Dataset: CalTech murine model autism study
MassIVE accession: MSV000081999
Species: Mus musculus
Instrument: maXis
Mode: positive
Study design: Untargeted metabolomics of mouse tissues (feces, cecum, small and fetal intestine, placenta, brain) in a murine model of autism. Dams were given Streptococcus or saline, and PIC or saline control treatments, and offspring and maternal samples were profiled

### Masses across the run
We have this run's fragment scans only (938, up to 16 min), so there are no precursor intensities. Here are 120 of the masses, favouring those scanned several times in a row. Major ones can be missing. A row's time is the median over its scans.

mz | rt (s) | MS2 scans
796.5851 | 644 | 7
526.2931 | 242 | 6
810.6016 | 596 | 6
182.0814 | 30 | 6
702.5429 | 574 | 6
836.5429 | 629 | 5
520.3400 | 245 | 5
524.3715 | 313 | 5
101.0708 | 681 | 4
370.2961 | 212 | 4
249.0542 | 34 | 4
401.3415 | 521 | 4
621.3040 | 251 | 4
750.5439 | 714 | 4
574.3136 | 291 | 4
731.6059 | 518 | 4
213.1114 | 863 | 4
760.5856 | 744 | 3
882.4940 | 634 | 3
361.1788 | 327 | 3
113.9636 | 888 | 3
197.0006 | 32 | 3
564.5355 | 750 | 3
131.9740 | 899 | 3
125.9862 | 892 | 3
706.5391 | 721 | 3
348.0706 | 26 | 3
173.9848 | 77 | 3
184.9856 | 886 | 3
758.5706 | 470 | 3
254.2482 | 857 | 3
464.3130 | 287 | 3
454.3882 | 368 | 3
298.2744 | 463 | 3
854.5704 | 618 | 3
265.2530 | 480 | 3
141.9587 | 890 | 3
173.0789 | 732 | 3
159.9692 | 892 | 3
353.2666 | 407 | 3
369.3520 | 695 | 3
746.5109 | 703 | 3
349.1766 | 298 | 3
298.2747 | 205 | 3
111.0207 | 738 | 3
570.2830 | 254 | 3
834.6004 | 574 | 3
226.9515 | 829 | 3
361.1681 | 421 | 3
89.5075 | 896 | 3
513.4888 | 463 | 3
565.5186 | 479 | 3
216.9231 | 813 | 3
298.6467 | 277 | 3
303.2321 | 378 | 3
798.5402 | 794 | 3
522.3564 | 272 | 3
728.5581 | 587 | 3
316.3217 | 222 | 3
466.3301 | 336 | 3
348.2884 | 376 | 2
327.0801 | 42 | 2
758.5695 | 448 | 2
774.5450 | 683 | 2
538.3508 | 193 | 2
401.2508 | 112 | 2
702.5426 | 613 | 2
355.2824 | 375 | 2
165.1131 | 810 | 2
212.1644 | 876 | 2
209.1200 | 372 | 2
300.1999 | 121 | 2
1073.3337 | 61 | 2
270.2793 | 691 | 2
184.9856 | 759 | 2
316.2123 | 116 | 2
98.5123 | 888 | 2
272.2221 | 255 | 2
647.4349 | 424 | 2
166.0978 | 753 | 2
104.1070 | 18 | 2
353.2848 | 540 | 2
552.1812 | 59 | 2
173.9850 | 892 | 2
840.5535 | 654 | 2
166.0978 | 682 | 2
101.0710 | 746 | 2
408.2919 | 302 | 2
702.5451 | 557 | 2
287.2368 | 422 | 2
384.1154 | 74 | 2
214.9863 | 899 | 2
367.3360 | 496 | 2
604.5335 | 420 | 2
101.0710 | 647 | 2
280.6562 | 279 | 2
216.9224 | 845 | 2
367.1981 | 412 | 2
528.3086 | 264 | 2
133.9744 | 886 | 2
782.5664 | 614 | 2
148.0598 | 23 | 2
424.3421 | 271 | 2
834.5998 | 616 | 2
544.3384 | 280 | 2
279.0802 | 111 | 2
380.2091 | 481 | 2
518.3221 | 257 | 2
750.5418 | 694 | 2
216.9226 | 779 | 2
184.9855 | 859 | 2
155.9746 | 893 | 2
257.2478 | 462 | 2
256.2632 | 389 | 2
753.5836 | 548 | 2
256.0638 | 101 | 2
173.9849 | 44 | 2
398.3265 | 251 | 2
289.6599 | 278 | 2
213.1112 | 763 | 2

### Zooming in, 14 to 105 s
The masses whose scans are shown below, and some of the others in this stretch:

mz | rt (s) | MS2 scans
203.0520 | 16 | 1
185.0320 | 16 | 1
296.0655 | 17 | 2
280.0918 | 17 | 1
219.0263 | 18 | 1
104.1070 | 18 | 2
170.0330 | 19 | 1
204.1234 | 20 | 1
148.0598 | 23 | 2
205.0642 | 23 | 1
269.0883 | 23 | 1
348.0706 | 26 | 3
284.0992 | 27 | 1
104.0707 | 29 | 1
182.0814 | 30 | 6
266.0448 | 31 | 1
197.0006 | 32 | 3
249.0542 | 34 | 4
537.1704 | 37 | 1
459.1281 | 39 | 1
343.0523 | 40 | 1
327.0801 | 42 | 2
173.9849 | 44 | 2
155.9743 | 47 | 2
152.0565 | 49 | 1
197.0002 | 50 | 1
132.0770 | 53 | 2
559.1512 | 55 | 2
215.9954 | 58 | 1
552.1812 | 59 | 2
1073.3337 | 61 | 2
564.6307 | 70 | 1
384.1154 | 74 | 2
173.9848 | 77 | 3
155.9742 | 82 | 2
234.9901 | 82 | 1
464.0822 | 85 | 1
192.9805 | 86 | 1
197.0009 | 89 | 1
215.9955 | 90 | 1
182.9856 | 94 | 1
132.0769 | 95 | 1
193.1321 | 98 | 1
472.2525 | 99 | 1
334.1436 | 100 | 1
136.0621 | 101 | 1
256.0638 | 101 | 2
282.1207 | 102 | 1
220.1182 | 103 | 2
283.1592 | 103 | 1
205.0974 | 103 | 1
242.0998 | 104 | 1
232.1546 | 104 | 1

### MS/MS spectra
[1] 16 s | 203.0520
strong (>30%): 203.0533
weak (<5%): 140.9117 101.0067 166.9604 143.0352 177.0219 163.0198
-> Best ion formula, uncertain: C6H12NaO6+. This scan alone may not settle the call.

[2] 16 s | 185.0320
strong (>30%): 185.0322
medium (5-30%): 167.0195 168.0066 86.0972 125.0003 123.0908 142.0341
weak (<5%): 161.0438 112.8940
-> Best ion formula, uncertain: C5H10KN2O3+. This ion alone may not settle the call.

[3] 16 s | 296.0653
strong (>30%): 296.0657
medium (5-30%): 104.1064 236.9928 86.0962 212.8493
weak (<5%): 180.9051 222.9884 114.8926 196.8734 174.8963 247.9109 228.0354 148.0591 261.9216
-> [M+K]+ of C8H20NO6P, probably Glycero-3-phosphocholine, C[N+](C)(C)CCOP(=O)([O-])OCC(O)CO. Confidence 0.86. Likely class: Glycerophospholipids. This scan alone may not settle the call.
Chance of each structure for C8H20NO6P [M+K]+:
  Glycero-3-phosphocholine, C[N+](C)(C)CCOP(=O)([O-])OCC(O)CO 0.86
  none of these 0.14
Peak assignments:
  296.0657 = C8H20KNO6P+ (precursor)
  236.9928 = C5H11KO6P+ (*CCOP(=O)([O-])OCC(O)CO)
  104.1064 = C5H14NO+ choline
  86.0962 = C5H12N+

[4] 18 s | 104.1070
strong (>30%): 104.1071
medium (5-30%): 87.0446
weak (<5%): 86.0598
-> Best ion formula, uncertain: C5H14NO+. This scan alone may not settle the call.

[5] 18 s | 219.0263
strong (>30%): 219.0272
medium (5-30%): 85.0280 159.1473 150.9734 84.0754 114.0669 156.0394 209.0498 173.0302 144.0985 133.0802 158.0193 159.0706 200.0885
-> Reads as inorganic or metal-containing ion. This scan alone may not settle the call. Confidence 0.66.

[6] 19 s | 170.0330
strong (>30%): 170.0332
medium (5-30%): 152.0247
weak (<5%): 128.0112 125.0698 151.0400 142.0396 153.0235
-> Best ion formula, uncertain: C4H9KN3O2+. This ion alone may not settle the call.

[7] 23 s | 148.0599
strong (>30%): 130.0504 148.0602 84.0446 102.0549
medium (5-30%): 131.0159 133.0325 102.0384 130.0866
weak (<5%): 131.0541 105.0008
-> Best ion formula, uncertain: C5H10NO4+. This scan alone may not settle the call. Confidence 0.50.
Chance of each structure for C5H9NO4 [M+H]+:
  glutamic acid, NC(CCC(=O)O)C(=O)O 0.43
  none of these 0.57
Peak assignments:
  148.0602 = C5H10NO4+ (precursor)
  130.0504 = C5H8NO3+
  102.0549 = C4H8NO2+
  84.0446 = C4H6NO+

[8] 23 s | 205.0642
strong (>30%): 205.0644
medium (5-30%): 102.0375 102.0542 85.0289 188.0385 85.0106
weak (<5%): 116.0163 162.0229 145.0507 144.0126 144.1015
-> Likely formula C7H12N2O3S ([M+H]+, ion C7H13N2O3S+). Confidence 0.86. Likely class: Carboxylic acids and derivatives.
Chance of each structure for C7H12N2O3S [M+H]+:
  2-[(2-methyl-1,3-thiazolidine-4-carbonyl)amino]acetic acid, CC1NC(C(=O)NCC(=O)O)CS1 0.32
  none of these 0.68
Peak assignments:
  205.0644 = C7H13N2O3S+ (precursor)
  188.0385 = C7H10NO3S+
  162.0229 = C5H8NO3S+
  116.0163 = C4H6NOS+
  102.0542 = C4H8NO2+
  102.0375 = C4H8NS+
  85.0289 = C4H5O2+
  85.0106 = C4H5S+

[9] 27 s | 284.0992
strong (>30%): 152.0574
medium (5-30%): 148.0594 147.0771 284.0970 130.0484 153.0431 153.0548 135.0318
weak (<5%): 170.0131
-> Likely formula C10H13N5O5 ([M+H]+, ion C10H14N5O5+). Confidence 0.80.
Peak assignments:
  284.0970 = C10H14N5O5+ (precursor)
  152.0574 = C5H6N5O+
  147.0771 = C5H11N2O3+

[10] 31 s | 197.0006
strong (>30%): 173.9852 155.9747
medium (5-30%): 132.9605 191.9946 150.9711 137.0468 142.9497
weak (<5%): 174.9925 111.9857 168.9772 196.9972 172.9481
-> Reads as inorganic or metal-containing ion. Confidence 0.80.

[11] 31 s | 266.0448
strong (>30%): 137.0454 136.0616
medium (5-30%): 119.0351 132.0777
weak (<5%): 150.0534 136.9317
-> Low-mass fragments fit 137.0454 C5H5N4O+, 136.0616 C5H6N5+, 119.0351 C5H3N4+. Possible markers: 136.0616 (protonated adenine).

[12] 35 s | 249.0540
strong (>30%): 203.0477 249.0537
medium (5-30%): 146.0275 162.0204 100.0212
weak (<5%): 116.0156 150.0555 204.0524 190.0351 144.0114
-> Likely formula C8H12N2O5S ([M+H]+, ion C8H13N2O5S+). Confidence 0.90. Likely class: Carboxylic acids and derivatives.
Chance of each structure for C8H12N2O5S [M+H]+:
  O=C(O)CNC(=O)C1CSCC(C(=O)O)N1 (in silico) 0.11
  none of these 0.89
Peak assignments:
  249.0537 = C8H13N2O5S+ (precursor)
  203.0477 = C7H11N2O3S+
  150.0555 = C8H8NO2+
  146.0275 = C5H8NO2S+
  144.0114 = C5H6NO2S+
  116.0156 = C4H6NOS+
  100.0212 = C4H6NS+

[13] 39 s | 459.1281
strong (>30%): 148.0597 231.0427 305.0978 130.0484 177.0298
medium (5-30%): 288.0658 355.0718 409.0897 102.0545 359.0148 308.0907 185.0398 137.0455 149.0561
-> Low-mass fragments fit 137.0455 C5H5N4O+, 102.0545 C4H8NO2+.

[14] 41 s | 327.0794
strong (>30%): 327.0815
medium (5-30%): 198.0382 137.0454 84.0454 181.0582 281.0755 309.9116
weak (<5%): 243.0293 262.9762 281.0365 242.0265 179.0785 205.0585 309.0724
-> Best ion formula, uncertain: C11H16N2NaO8+. This scan alone may not settle the call. Confidence 0.64.
Peak assignments:
  327.0815 = C11H16N2NaO8+ (precursor)
  281.0755 = C10H14N2NaO6+
  242.0265 = C7H9NNaO7+
  205.0585 = C8H10N2NaO3+
  198.0382 = C6H9NNaO5+
  181.0582 = C6H10N2NaO3+
  179.0785 = C7H12N2NaO2+
  137.0454 = C4H9O5+
  84.0454 = C4H6NO+

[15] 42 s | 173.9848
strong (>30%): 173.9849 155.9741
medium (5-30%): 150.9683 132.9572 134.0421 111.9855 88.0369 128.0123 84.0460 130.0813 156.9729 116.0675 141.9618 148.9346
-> Reads as inorganic or metal-containing ion. Confidence 0.80.

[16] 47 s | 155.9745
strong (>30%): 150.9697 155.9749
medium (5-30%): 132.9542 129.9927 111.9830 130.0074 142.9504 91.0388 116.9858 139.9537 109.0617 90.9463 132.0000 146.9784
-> Reads as inorganic or metal-containing ion. Confidence 0.80.

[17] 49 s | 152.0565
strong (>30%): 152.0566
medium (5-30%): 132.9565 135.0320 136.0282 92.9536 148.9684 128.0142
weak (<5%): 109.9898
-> Best ion formula, uncertain: C5H6N5O+. This scan alone may not settle the call.

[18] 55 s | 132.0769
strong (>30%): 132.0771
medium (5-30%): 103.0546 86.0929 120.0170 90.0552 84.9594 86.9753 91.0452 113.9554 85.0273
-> Best ion formula, uncertain: C4H10N3O2+. This scan alone may not settle the call.

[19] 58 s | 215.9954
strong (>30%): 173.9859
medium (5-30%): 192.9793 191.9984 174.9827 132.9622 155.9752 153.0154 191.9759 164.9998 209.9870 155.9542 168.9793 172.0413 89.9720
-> Reads as inorganic or metal-containing ion. Confidence 0.80.

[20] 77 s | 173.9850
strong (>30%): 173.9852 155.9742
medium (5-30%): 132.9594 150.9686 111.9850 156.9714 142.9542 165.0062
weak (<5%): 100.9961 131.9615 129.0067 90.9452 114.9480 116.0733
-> Reads as inorganic or metal-containing ion. Confidence 0.80.

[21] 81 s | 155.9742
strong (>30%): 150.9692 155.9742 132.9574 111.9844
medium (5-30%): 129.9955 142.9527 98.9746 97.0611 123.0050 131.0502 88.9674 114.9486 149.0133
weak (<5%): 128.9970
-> Reads as inorganic or metal-containing ion. Confidence 0.80.

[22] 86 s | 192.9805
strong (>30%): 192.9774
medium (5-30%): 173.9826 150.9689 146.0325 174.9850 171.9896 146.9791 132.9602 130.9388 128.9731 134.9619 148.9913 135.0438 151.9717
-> Reads as inorganic or metal-containing ion. Confidence 0.65.

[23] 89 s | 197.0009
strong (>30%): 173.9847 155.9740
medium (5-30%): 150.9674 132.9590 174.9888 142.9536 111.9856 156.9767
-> Reads as inorganic or metal-containing ion. Confidence 0.80.

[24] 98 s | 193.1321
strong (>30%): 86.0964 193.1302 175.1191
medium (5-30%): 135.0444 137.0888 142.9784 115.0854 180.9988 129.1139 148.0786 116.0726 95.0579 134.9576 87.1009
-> Precursor loses C6H6 to 115.0854. Low-mass fragments fit 129.1139 C5H13N4+, 86.0964 C5H12N+. Possible markers: 86.0964 (leucine or isoleucine immonium).

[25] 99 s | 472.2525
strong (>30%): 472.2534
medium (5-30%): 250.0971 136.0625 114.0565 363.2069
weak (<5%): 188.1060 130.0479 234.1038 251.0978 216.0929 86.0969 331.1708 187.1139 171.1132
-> Low-mass fragments fit 171.1132 C8H15N2O2+, 86.0969 C5H12N+. Possible markers: 86.0969 (leucine or isoleucine immonium).

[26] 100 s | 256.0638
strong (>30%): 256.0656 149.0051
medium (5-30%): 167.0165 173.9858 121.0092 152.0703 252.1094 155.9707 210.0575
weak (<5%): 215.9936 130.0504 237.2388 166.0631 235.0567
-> Precursor loses CH2O2 to 210.0575. Tentative formulas, best first: C11H14NO4S+, score 0.64. If right, neutral C11H13NO4S, [M+H]+. If C11H14NO4S+: assigned ions: 210.0575 C10H12NO2S+, 173.9858 C5H4NO4S+, 167.0165 C8H7O2S+, 152.0703 C8H10NO2+, 149.0051 C8H5OS+, 130.0504 C5H8NO3+.

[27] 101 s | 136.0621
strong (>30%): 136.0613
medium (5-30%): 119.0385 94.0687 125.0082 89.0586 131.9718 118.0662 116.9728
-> Best ion formula, uncertain: C5H6N5+.

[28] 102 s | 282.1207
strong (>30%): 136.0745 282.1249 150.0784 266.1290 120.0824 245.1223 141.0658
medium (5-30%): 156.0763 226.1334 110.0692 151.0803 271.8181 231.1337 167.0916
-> Precursor loses C5H8O4 to 150.0784. Low-mass fragments fit 141.0658 C6H9N2O2+.

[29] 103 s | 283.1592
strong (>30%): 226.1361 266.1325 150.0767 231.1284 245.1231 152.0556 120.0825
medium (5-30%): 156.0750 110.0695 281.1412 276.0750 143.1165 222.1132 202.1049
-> Precursor loses NH3 to 266.1325.

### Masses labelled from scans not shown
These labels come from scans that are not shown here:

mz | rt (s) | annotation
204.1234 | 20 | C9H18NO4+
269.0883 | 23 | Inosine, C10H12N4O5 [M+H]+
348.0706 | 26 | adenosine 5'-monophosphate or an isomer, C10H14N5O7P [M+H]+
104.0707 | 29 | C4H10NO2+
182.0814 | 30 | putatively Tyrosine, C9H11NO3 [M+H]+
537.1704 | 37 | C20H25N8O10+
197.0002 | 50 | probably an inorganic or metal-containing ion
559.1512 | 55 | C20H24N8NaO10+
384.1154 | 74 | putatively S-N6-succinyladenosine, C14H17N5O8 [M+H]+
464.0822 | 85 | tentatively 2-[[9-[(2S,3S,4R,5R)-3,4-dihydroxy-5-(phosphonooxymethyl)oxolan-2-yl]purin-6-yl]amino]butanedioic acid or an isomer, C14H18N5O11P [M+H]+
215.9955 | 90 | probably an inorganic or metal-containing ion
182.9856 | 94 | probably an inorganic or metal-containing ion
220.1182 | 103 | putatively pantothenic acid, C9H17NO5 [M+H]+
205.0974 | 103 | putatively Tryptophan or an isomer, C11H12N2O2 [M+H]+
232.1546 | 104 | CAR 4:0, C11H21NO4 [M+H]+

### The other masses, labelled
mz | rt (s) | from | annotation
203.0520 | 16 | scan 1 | tentatively C6H12NaO6+
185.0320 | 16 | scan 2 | tentatively C5H10KN2O3+
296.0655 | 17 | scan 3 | likely Glycero-3-phosphocholine, C8H20NO6P [M+K]+
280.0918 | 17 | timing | probably [M+Na]+ of the molecule that gives 296.0655 (likely Glycero-3-phosphocholine)
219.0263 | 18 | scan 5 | probably an inorganic or metal-containing ion
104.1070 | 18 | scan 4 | tentatively C5H14NO+
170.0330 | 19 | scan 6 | tentatively C4H9KN3O2+
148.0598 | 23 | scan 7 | tentatively C5H10NO4+
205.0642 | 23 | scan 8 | probably C7H12N2O3S [M+H]+
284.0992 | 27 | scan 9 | probably C10H13N5O5 [M+H]+
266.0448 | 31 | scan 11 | unassigned
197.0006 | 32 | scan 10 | probably an inorganic or metal-containing ion
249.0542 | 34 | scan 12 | probably C8H12N2O5S [M+H]+
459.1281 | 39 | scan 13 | unassigned
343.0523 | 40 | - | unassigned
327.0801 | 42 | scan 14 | tentatively C11H16N2NaO8+
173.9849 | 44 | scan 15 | probably an inorganic or metal-containing ion
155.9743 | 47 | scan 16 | probably an inorganic or metal-containing ion
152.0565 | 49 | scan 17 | tentatively C5H6N5O+
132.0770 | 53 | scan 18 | tentatively C4H10N3O2+
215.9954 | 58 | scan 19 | probably an inorganic or metal-containing ion
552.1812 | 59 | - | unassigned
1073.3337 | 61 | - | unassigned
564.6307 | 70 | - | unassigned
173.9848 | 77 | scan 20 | probably an inorganic or metal-containing ion
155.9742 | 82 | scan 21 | probably an inorganic or metal-containing ion
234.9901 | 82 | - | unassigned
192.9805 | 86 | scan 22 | probably an inorganic or metal-containing ion
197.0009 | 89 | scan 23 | probably an inorganic or metal-containing ion
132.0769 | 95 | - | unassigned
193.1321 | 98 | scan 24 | unassigned
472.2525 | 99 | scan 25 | unassigned
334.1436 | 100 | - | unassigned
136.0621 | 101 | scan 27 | tentatively C5H6N5+
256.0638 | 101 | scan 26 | unassigned
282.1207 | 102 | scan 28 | unassigned
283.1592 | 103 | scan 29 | unassigned
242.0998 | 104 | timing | probably [M+Na]+ of the molecule that gives 220.1182 (putatively pantothenic acid)

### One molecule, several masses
- At 17 s, 2 masses probably come from one molecule, likely Glycero-3-phosphocholine (C8H20NO6P): 296.0655 [M+K]+ and 280.0918 [M+Na]+.
- At 103 s, 2 masses probably come from one molecule, putatively pantothenic acid (C9H17NO5): 220.1182 [M+H]+ and 242.0998 [M+Na]+.